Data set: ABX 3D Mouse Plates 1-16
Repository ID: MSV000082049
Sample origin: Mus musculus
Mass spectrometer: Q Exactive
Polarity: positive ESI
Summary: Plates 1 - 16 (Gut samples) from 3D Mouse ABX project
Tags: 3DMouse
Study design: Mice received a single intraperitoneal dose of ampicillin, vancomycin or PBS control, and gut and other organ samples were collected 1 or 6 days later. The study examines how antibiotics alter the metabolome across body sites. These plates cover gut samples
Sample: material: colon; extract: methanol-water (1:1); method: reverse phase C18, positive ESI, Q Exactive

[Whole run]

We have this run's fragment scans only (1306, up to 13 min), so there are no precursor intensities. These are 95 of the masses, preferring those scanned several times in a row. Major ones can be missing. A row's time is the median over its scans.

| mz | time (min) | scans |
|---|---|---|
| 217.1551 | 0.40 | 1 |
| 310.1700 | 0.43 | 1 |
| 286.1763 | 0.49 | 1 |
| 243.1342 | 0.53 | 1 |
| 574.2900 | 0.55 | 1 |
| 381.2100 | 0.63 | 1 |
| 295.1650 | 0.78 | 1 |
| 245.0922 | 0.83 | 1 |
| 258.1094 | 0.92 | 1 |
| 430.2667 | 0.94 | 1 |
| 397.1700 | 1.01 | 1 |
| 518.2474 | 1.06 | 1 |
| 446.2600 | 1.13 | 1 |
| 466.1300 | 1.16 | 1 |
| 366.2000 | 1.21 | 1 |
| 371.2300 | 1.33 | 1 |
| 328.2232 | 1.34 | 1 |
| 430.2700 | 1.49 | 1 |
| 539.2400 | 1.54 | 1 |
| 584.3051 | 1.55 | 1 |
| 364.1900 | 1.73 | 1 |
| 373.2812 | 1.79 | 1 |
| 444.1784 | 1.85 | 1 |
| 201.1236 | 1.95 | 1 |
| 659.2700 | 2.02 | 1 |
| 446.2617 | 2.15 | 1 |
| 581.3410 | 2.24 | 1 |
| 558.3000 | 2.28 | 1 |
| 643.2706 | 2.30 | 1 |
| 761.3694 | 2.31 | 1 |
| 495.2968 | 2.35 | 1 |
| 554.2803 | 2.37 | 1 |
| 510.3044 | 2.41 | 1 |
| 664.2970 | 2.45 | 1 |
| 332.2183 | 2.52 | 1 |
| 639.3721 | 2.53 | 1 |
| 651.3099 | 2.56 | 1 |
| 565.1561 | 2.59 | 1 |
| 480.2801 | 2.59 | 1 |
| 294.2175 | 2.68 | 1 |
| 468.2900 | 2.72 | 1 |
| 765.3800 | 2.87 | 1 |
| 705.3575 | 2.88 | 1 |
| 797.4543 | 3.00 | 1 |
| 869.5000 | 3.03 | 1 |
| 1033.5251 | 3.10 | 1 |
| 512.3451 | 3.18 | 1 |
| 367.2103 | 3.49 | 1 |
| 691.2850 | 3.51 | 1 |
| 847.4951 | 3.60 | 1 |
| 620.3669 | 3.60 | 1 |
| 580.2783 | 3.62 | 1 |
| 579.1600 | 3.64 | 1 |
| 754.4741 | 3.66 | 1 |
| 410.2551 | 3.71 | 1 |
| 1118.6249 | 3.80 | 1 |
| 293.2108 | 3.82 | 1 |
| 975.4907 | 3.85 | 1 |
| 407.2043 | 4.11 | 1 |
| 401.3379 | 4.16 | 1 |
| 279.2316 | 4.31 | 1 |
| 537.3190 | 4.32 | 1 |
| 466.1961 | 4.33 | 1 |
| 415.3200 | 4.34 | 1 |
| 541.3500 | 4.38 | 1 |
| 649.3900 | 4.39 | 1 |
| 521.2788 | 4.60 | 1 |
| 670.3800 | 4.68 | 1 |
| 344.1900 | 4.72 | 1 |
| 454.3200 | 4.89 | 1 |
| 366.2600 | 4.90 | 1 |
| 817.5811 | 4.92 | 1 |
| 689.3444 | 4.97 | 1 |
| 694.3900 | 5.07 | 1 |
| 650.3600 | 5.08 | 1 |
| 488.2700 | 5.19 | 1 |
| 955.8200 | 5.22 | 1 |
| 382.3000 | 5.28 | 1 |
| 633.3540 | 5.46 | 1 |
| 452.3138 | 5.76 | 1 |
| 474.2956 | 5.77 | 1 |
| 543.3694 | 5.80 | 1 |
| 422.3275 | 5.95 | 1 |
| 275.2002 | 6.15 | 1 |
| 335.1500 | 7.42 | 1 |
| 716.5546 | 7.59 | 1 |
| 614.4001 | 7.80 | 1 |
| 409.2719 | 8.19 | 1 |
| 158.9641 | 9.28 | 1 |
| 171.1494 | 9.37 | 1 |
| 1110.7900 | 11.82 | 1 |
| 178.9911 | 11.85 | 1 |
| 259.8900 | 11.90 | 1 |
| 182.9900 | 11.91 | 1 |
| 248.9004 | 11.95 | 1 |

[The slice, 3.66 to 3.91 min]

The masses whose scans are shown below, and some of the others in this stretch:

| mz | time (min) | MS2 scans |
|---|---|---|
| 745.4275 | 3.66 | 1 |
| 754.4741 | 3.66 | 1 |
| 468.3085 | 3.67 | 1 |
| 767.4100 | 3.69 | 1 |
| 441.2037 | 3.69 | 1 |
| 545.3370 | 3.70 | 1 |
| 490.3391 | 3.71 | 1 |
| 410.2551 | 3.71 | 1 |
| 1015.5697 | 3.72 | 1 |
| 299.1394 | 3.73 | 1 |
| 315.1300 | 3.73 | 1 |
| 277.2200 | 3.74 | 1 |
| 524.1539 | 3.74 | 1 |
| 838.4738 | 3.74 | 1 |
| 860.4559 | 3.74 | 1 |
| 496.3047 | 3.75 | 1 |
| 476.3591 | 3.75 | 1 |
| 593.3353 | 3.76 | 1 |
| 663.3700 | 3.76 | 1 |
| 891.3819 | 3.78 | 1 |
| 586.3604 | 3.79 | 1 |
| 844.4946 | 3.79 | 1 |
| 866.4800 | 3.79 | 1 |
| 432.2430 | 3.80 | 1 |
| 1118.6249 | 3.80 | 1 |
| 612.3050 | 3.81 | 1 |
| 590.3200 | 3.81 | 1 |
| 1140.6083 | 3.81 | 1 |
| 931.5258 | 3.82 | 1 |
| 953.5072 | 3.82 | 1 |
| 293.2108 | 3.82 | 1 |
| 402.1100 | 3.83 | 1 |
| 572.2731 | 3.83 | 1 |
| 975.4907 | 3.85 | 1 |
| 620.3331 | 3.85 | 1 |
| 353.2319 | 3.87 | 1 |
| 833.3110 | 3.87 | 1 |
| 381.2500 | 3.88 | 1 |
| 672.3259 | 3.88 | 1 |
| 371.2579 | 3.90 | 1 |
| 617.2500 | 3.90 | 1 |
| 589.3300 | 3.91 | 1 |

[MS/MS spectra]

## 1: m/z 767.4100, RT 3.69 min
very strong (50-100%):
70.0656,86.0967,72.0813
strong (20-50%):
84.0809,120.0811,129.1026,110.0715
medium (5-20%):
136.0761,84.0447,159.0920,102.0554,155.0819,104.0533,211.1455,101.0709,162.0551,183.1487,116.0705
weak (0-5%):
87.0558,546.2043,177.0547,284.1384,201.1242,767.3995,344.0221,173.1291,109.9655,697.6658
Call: Ion formula probably C36H56N8NaO9+. This ion alone may not settle the call.
Peak assignments:
70.0656: C4H8N+
72.0813: C4H10N+
84.0447: C4H6NO+
84.0809: C5H10N+
86.0967: C5H12N+
87.0558: C3H7N2O+
101.0709: C4H9N2O+
102.0554: C4H8NO2+
110.0715: C5H8N3+
116.0705: C5H10NO2+
136.0761: C8H10NO+
155.0819: C7H11N2O2+
159.0920: C10H11N2+
162.0551: C9H8NO2+
173.1291: C8H17N2O2+
177.0547: C10H9O3+
183.1487: C10H19N2O+
201.1242: C9H17N2O3+
284.1384: C14H19N3NaO2+
767.3995: C36H56N8NaO9+ precursor

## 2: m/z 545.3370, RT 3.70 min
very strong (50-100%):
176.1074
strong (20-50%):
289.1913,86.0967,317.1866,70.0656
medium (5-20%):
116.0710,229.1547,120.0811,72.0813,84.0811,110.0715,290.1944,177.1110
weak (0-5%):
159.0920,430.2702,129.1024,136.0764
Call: Ion formula probably C29H45N4O6+. A better scan would help confirm this.
Peak assignments:
70.0656: C4H8N+
72.0813: C4H10N+
84.0811: C5H10N+
86.0967: C5H12N+
110.0715: C5H8N3+
116.0710: C5H10NO2+
176.1074: C11H14NO+
229.1547: C11H21N2O3+
289.1913: C17H25N2O2+
317.1866: C18H25N2O3+

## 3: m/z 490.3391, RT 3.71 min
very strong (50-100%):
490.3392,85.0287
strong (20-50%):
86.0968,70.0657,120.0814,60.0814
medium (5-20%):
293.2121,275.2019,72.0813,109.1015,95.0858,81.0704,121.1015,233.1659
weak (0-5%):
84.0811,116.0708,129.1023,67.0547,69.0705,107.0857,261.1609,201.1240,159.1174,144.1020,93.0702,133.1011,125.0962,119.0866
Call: Tentatively the lipid CAR 18:1;O4 (C25H47NO8, [M+H]+). A better scan would help confirm this.
Peak assignments:
60.0814: C3H10N+
67.0547: C5H7+
69.0705: C5H9+
70.0657: C4H8N+
72.0813: C4H10N+
81.0704: C6H9+
84.0811: C5H10N+
85.0287: C4H5O2+
86.0968: C5H12N+
93.0702: C7H9+
95.0858: C7H11+
107.0857: C8H11+
109.1015: C8H13+
116.0708: C5H10NO2+
119.0866: C9H11+
121.1015: C9H13+
125.0962: C8H13O+
133.1011: C10H13+
144.1020: C7H14NO2+
159.1174: C12H15+
490.3392: C25H48NO8+ precursor

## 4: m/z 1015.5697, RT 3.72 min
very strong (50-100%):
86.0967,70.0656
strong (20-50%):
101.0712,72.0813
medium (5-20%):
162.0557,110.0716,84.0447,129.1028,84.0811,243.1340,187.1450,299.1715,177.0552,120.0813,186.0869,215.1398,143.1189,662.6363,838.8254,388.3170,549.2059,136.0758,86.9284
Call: Fragments with one fitting formula: 143.1189 C7H15N2O+, 101.0712 C4H9N2O+, 86.0967 C5H12N+, 84.0811 C5H10N+, 84.0447 C4H6NO+, 72.0813 C4H10N+, 70.0656 C4H8N+. Commonly read as 86.0967 (leucine or isoleucine immonium), 70.0656 (proline immonium), though other structures fit.

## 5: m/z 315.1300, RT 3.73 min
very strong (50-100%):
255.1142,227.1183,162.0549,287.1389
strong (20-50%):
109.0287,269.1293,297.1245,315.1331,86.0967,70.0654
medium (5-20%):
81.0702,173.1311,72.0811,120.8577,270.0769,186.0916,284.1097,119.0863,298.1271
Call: Ion formula probably C12H19N4O6+. May be an in-source fragment.

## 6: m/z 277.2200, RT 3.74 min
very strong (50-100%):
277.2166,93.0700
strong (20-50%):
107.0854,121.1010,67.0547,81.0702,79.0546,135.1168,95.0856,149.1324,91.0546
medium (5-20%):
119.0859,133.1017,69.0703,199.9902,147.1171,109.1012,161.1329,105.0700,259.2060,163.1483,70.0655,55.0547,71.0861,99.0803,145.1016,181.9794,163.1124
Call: Fragments with one fitting formula: 71.0861 C5H11+, 70.0655 C4H8N+, 69.0703 C5H9+, 67.0547 C5H7+, 55.0547 C4H7+.

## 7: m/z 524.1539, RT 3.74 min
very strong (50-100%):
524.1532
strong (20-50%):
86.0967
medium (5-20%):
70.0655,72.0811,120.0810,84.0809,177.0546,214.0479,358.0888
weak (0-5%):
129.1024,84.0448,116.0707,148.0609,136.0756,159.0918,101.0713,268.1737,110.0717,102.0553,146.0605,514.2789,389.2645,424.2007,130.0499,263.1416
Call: Fragments with one fitting formula: 159.0918 C10H11N2+, 116.0707 C5H10NO2+, 102.0553 C4H8NO2+, 101.0713 C4H9N2O+, 86.0967 C5H12N+, 84.0809 C5H10N+, 84.0448 C4H6NO+, 72.0811 C4H10N+, 70.0655 C4H8N+. Commonly read as 86.0967 (leucine or isoleucine immonium), 84.0809 (lysine or pipecolate immonium), 70.0655 (proline immonium), though other structures fit. Ranked ion formulas (unconfirmed): C19H30N3O12S+ 0.14.

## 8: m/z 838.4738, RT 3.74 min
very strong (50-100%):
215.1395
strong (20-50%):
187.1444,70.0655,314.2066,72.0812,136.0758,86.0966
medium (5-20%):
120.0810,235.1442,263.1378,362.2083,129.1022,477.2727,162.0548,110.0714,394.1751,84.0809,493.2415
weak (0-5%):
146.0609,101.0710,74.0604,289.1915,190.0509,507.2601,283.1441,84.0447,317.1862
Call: C43H64N7O10+; most likely C43H63N7O10 as [M+H]+. No structure assigned.
Peak assignments:
70.0655: C4H8N+
72.0812: C4H10N+
84.0809: C5H10N+
86.0966: C5H12N+
110.0714: C5H8N3+
136.0758: C8H10NO+
146.0609: C9H8NO+
162.0548: C9H8NO2+
187.1444: C9H19N2O2+
215.1395: C10H19N2O3+
235.1442: C13H19N2O2+
493.2415: C22H33N6O7+

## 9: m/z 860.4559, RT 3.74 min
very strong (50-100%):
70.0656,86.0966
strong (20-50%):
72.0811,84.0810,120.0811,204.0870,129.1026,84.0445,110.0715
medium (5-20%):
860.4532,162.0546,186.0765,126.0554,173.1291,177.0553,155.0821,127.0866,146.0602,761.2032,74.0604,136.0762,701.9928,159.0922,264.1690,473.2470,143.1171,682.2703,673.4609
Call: Comes out with scan 8, and together they fit one molecule, C43H63N7O10, as [M+H]+ there and [M+Na]+ here. Without that clue: Ion formula probably C45H62N7O10+. This ion alone may not settle the call.
Peak assignments:
70.0656: C4H8N+
72.0811: C4H10N+
74.0604: C3H8NO+
84.0445: C4H6NO+
84.0810: C5H10N+
86.0966: C5H12N+
110.0715: C5H8N3+
126.0554: C6H8NO2+
127.0866: C6H11N2O+
136.0762: C8H10NO+
146.0602: C9H8NO+
155.0821: C7H11N2O2+
159.0922: C10H11N2+
162.0546: C9H8NO2+
173.1291: C8H17N2O2+
177.0553: C10H9O3+
186.0765: C8H12NO4+
204.0870: C8H14NO5+
860.4532: C45H62N7O10+ precursor

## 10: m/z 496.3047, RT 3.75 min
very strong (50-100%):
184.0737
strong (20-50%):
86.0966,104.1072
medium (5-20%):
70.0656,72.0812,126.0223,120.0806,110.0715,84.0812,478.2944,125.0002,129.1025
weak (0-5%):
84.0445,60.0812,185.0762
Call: C23H47NO8P+; most likely C23H46NO8P as [M+H]+. No structure assigned.
Peak assignments:
70.0656: C4H8N+
72.0812: C4H10N+
84.0445: C4H6NO+
84.0812: C5H10N+
86.0966: C5H12N+
104.1072: C5H14NO+
125.0002: C2H6O4P+
184.0737: C5H15NO4P+
478.2944: C23H45NO7P+ (H2O lost)

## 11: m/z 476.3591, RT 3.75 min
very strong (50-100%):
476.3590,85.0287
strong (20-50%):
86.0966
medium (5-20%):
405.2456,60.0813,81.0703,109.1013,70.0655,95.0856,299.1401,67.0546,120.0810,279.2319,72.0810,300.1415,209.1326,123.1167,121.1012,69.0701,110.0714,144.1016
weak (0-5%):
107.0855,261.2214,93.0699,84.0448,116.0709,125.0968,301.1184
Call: Tentatively the lipid CAR 18:0;O3 (C25H49NO7, [M+H]+).
Peak assignments:
60.0813: C3H10N+
67.0546: C5H7+
69.0701: C5H9+
70.0655: C4H8N+
72.0810: C4H10N+
81.0703: C6H9+
85.0287: C4H5O2+
86.0966: C5H12N+
93.0699: C7H9+
95.0856: C7H11+
107.0855: C8H11+
109.1013: C8H13+
121.1012: C9H13+
123.1167: C9H15+
144.1016: C7H14NO2+
209.1326: C16H17+
261.2214: C18H29O+
476.3590: C25H50NO7+ precursor

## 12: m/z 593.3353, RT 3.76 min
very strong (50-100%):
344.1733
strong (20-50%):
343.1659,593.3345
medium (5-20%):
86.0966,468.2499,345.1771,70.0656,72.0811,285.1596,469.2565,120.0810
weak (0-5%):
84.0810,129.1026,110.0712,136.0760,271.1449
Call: C33H45N4O6+; most likely C33H44N4O6 as [M+H]+. No structure assigned.
Candidates for C33H44N4O6 [M+H]+, with the chance of each:
CCC1=C(C)C(Cc2[nH]c(C=C3N=C(CC4NC(=O)C(C)C4CC)C(C)=C3CCC(=O)O)c(CCC(=O)O)c2C)NC1=O (in silico) 0.16
not listed 0.84
Peak assignments:
70.0656: C4H8N+
72.0811: C4H10N+
84.0810: C5H10N+
86.0966: C5H12N+
285.1596: C17H21N2O2+
343.1659: C19H23N2O4+
344.1733: C19H24N2O4+•
468.2499: C26H34N3O5+ (C7H11NO lost)
593.3345: C33H45N4O6+ precursor

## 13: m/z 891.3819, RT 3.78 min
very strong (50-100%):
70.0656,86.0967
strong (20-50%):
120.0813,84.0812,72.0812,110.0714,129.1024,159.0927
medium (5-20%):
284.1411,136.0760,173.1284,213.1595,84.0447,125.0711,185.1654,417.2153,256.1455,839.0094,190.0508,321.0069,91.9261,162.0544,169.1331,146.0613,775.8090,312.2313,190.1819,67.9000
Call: Fragments with one fitting formula: 136.0760 C8H10NO+, 110.0714 C5H8N3+, 86.0967 C5H12N+, 84.0812 C5H10N+, 84.0447 C4H6NO+, 72.0812 C4H10N+, 70.0656 C4H8N+. Commonly read as 110.0714 (histidine immonium), 86.0967 (leucine or isoleucine immonium), 84.0812 (lysine or pipecolate immonium), though other structures fit.

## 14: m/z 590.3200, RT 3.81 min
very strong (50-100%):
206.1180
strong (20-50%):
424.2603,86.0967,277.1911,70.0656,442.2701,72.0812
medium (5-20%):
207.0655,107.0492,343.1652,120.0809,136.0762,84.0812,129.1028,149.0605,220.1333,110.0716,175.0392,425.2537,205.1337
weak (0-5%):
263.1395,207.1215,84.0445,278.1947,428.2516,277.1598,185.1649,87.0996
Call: Fragments with one fitting formula: 136.0762 C8H10NO+, 86.0967 C5H12N+, 84.0812 C5H10N+, 72.0812 C4H10N+, 70.0656 C4H8N+. Commonly read as 86.0967 (leucine or isoleucine immonium), 70.0656 (proline immonium), though other structures fit.

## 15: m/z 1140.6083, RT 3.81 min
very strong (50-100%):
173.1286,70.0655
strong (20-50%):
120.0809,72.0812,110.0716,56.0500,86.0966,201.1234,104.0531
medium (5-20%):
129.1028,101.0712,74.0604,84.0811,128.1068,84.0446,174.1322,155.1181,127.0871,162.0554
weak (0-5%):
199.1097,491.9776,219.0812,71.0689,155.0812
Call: Ion formula probably C56H83N11NaO13+. This ion alone may not settle the call.
Peak assignments:
56.0500: C3H6N+
70.0655: C4H8N+
72.0812: C4H10N+
74.0604: C3H8NO+
84.0446: C4H6NO+
84.0811: C5H10N+
86.0966: C5H12N+
101.0712: C4H9N2O+
110.0716: C5H8N3+
127.0871: C6H11N2O+
128.1068: C7H14NO+
155.0812: C7H11N2O2+
155.1181: C8H15N2O+
162.0554: C9H8NO2+
173.1286: C8H17N2O2+
199.1097: C12H16NaO+
201.1234: C9H17N2O3+

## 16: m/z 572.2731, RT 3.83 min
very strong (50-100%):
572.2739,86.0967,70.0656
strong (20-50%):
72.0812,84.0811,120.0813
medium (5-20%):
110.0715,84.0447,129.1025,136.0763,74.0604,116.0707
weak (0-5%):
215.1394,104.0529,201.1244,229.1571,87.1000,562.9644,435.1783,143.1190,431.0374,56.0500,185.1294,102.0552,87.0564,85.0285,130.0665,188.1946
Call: Fragments with one fitting formula: 143.1190 C7H15N2O+, 136.0763 C8H10NO+, 116.0707 C5H10NO2+, 110.0715 C5H8N3+, 86.0967 C5H12N+, 84.0811 C5H10N+, 84.0447 C4H6NO+, 74.0604 C3H8NO+, 72.0812 C4H10N+, 70.0656 C4H8N+. Commonly read as 110.0715 (histidine immonium), 86.0967 (leucine or isoleucine immonium), 84.0811 (lysine or pipecolate immonium), though other structures fit.

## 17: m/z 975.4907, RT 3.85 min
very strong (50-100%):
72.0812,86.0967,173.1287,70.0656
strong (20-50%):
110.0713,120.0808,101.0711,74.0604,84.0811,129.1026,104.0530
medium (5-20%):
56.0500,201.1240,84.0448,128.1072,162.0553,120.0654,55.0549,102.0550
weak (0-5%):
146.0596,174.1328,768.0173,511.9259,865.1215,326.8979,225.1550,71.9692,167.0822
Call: Fragments with one fitting formula: 110.0713 C5H8N3+, 102.0550 C4H8NO2+, 101.0711 C4H9N2O+, 86.0967 C5H12N+, 84.0811 C5H10N+, 84.0448 C4H6NO+, 74.0604 C3H8NO+, 72.0812 C4H10N+, 70.0656 C4H8N+, 56.0500 C3H6N+, 55.0549 C4H7+. Commonly read as 110.0713 (histidine immonium), 86.0967 (leucine or isoleucine immonium), 84.0811 (lysine or pipecolate immonium), though other structures fit.

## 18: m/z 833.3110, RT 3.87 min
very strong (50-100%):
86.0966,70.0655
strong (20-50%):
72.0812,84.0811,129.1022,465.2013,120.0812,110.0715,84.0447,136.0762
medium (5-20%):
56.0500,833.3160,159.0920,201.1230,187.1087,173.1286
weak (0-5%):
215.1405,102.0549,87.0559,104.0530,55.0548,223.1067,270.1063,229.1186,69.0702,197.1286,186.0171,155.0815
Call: Fragments with one fitting formula: 159.0920 C10H11N2+, 136.0762 C8H10NO+, 110.0715 C5H8N3+, 86.0966 C5H12N+, 84.0811 C5H10N+, 84.0447 C4H6NO+, 72.0812 C4H10N+, 70.0655 C4H8N+, 56.0500 C3H6N+. Commonly read as 136.0762 (tyrosine immonium), 110.0715 (histidine immonium), 86.0966 (leucine or isoleucine immonium), though other structures fit.

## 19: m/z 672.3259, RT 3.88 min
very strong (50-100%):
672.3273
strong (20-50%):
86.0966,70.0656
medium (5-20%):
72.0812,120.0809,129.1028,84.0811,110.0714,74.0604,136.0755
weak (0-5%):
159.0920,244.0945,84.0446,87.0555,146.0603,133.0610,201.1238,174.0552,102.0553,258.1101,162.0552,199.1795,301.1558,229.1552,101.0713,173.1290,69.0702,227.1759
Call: Fragments with one fitting formula: 159.0920 C10H11N2+, 110.0714 C5H8N3+, 102.0553 C4H8NO2+, 87.0555 C3H7N2O+, 86.0966 C5H12N+, 84.0811 C5H10N+, 84.0446 C4H6NO+, 74.0604 C3H8NO+, 72.0812 C4H10N+, 70.0656 C4H8N+. Commonly read as 110.0714 (histidine immonium), 86.0966 (leucine or isoleucine immonium), 84.0811 (lysine or pipecolate immonium), though other structures fit.

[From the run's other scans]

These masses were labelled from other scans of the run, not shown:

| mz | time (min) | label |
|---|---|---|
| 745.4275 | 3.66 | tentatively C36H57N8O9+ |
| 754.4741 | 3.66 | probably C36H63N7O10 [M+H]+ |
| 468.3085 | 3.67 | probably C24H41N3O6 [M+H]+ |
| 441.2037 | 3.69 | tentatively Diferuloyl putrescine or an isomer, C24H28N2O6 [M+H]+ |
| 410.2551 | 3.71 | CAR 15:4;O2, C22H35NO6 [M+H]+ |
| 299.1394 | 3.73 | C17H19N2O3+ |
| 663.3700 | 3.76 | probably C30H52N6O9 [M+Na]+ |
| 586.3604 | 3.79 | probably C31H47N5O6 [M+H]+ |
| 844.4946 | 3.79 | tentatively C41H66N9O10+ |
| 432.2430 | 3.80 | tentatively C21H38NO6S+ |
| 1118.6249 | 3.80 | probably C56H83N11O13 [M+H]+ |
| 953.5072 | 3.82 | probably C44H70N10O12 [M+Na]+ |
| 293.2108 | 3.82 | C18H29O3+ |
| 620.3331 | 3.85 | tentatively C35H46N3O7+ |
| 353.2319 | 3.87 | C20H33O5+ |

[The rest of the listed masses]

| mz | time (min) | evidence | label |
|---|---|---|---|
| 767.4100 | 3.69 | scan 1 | tentatively C36H56N8NaO9+ |
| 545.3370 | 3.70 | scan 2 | tentatively C29H45N4O6+ |
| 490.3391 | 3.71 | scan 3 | tentatively CAR 18:1;O4, C25H47NO8 [M+H]+ |
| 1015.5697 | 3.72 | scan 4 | no label |
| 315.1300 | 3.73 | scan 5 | tentatively C12H19N4O6+ |
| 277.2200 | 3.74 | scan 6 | no label |
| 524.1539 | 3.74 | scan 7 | no label |
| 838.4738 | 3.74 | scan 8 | probably C43H63N7O10 [M+H]+ |
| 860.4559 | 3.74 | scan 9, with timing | tentatively C45H62N7O10+, though it may just be [M+Na]+ of the molecule that gives 838.4738 (C43H63N7O10) |
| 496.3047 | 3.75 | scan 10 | probably C23H46NO8P [M+H]+ |
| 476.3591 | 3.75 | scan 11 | tentatively CAR 18:0;O3, C25H49NO7 [M+H]+ |
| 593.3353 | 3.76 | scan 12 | probably C33H44N4O6 [M+H]+ |
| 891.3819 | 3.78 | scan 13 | no label |
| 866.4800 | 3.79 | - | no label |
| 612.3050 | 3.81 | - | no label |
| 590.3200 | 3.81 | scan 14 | no label |
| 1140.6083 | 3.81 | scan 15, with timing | probably [M+Na]+ of the molecule that gives 1118.6249 (C56H83N11O13) |
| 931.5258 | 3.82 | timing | probably [M+H]+ of the molecule that gives 953.5072 (C44H70N10O12) |
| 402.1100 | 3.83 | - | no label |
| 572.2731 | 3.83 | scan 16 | no label |
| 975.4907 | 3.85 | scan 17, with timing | probably [M+2Na-H]+ of the molecule that gives 953.5072 (C44H70N10O12) |
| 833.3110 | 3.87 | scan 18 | no label |
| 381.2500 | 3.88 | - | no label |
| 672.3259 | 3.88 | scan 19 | no label |
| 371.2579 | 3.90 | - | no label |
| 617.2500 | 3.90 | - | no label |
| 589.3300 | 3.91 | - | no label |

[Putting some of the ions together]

- At 3.80 min, 2 masses probably come from one molecule, C56H83N11O13: 1118.6249 [M+H]+ and 1140.6083 [M+Na]+.
- At 3.82 min, 3 masses probably come from one molecule, C44H70N10O12: 953.5072 [M+Na]+, 931.5258 [M+H]+ and 975.4907 [M+2Na-H]+.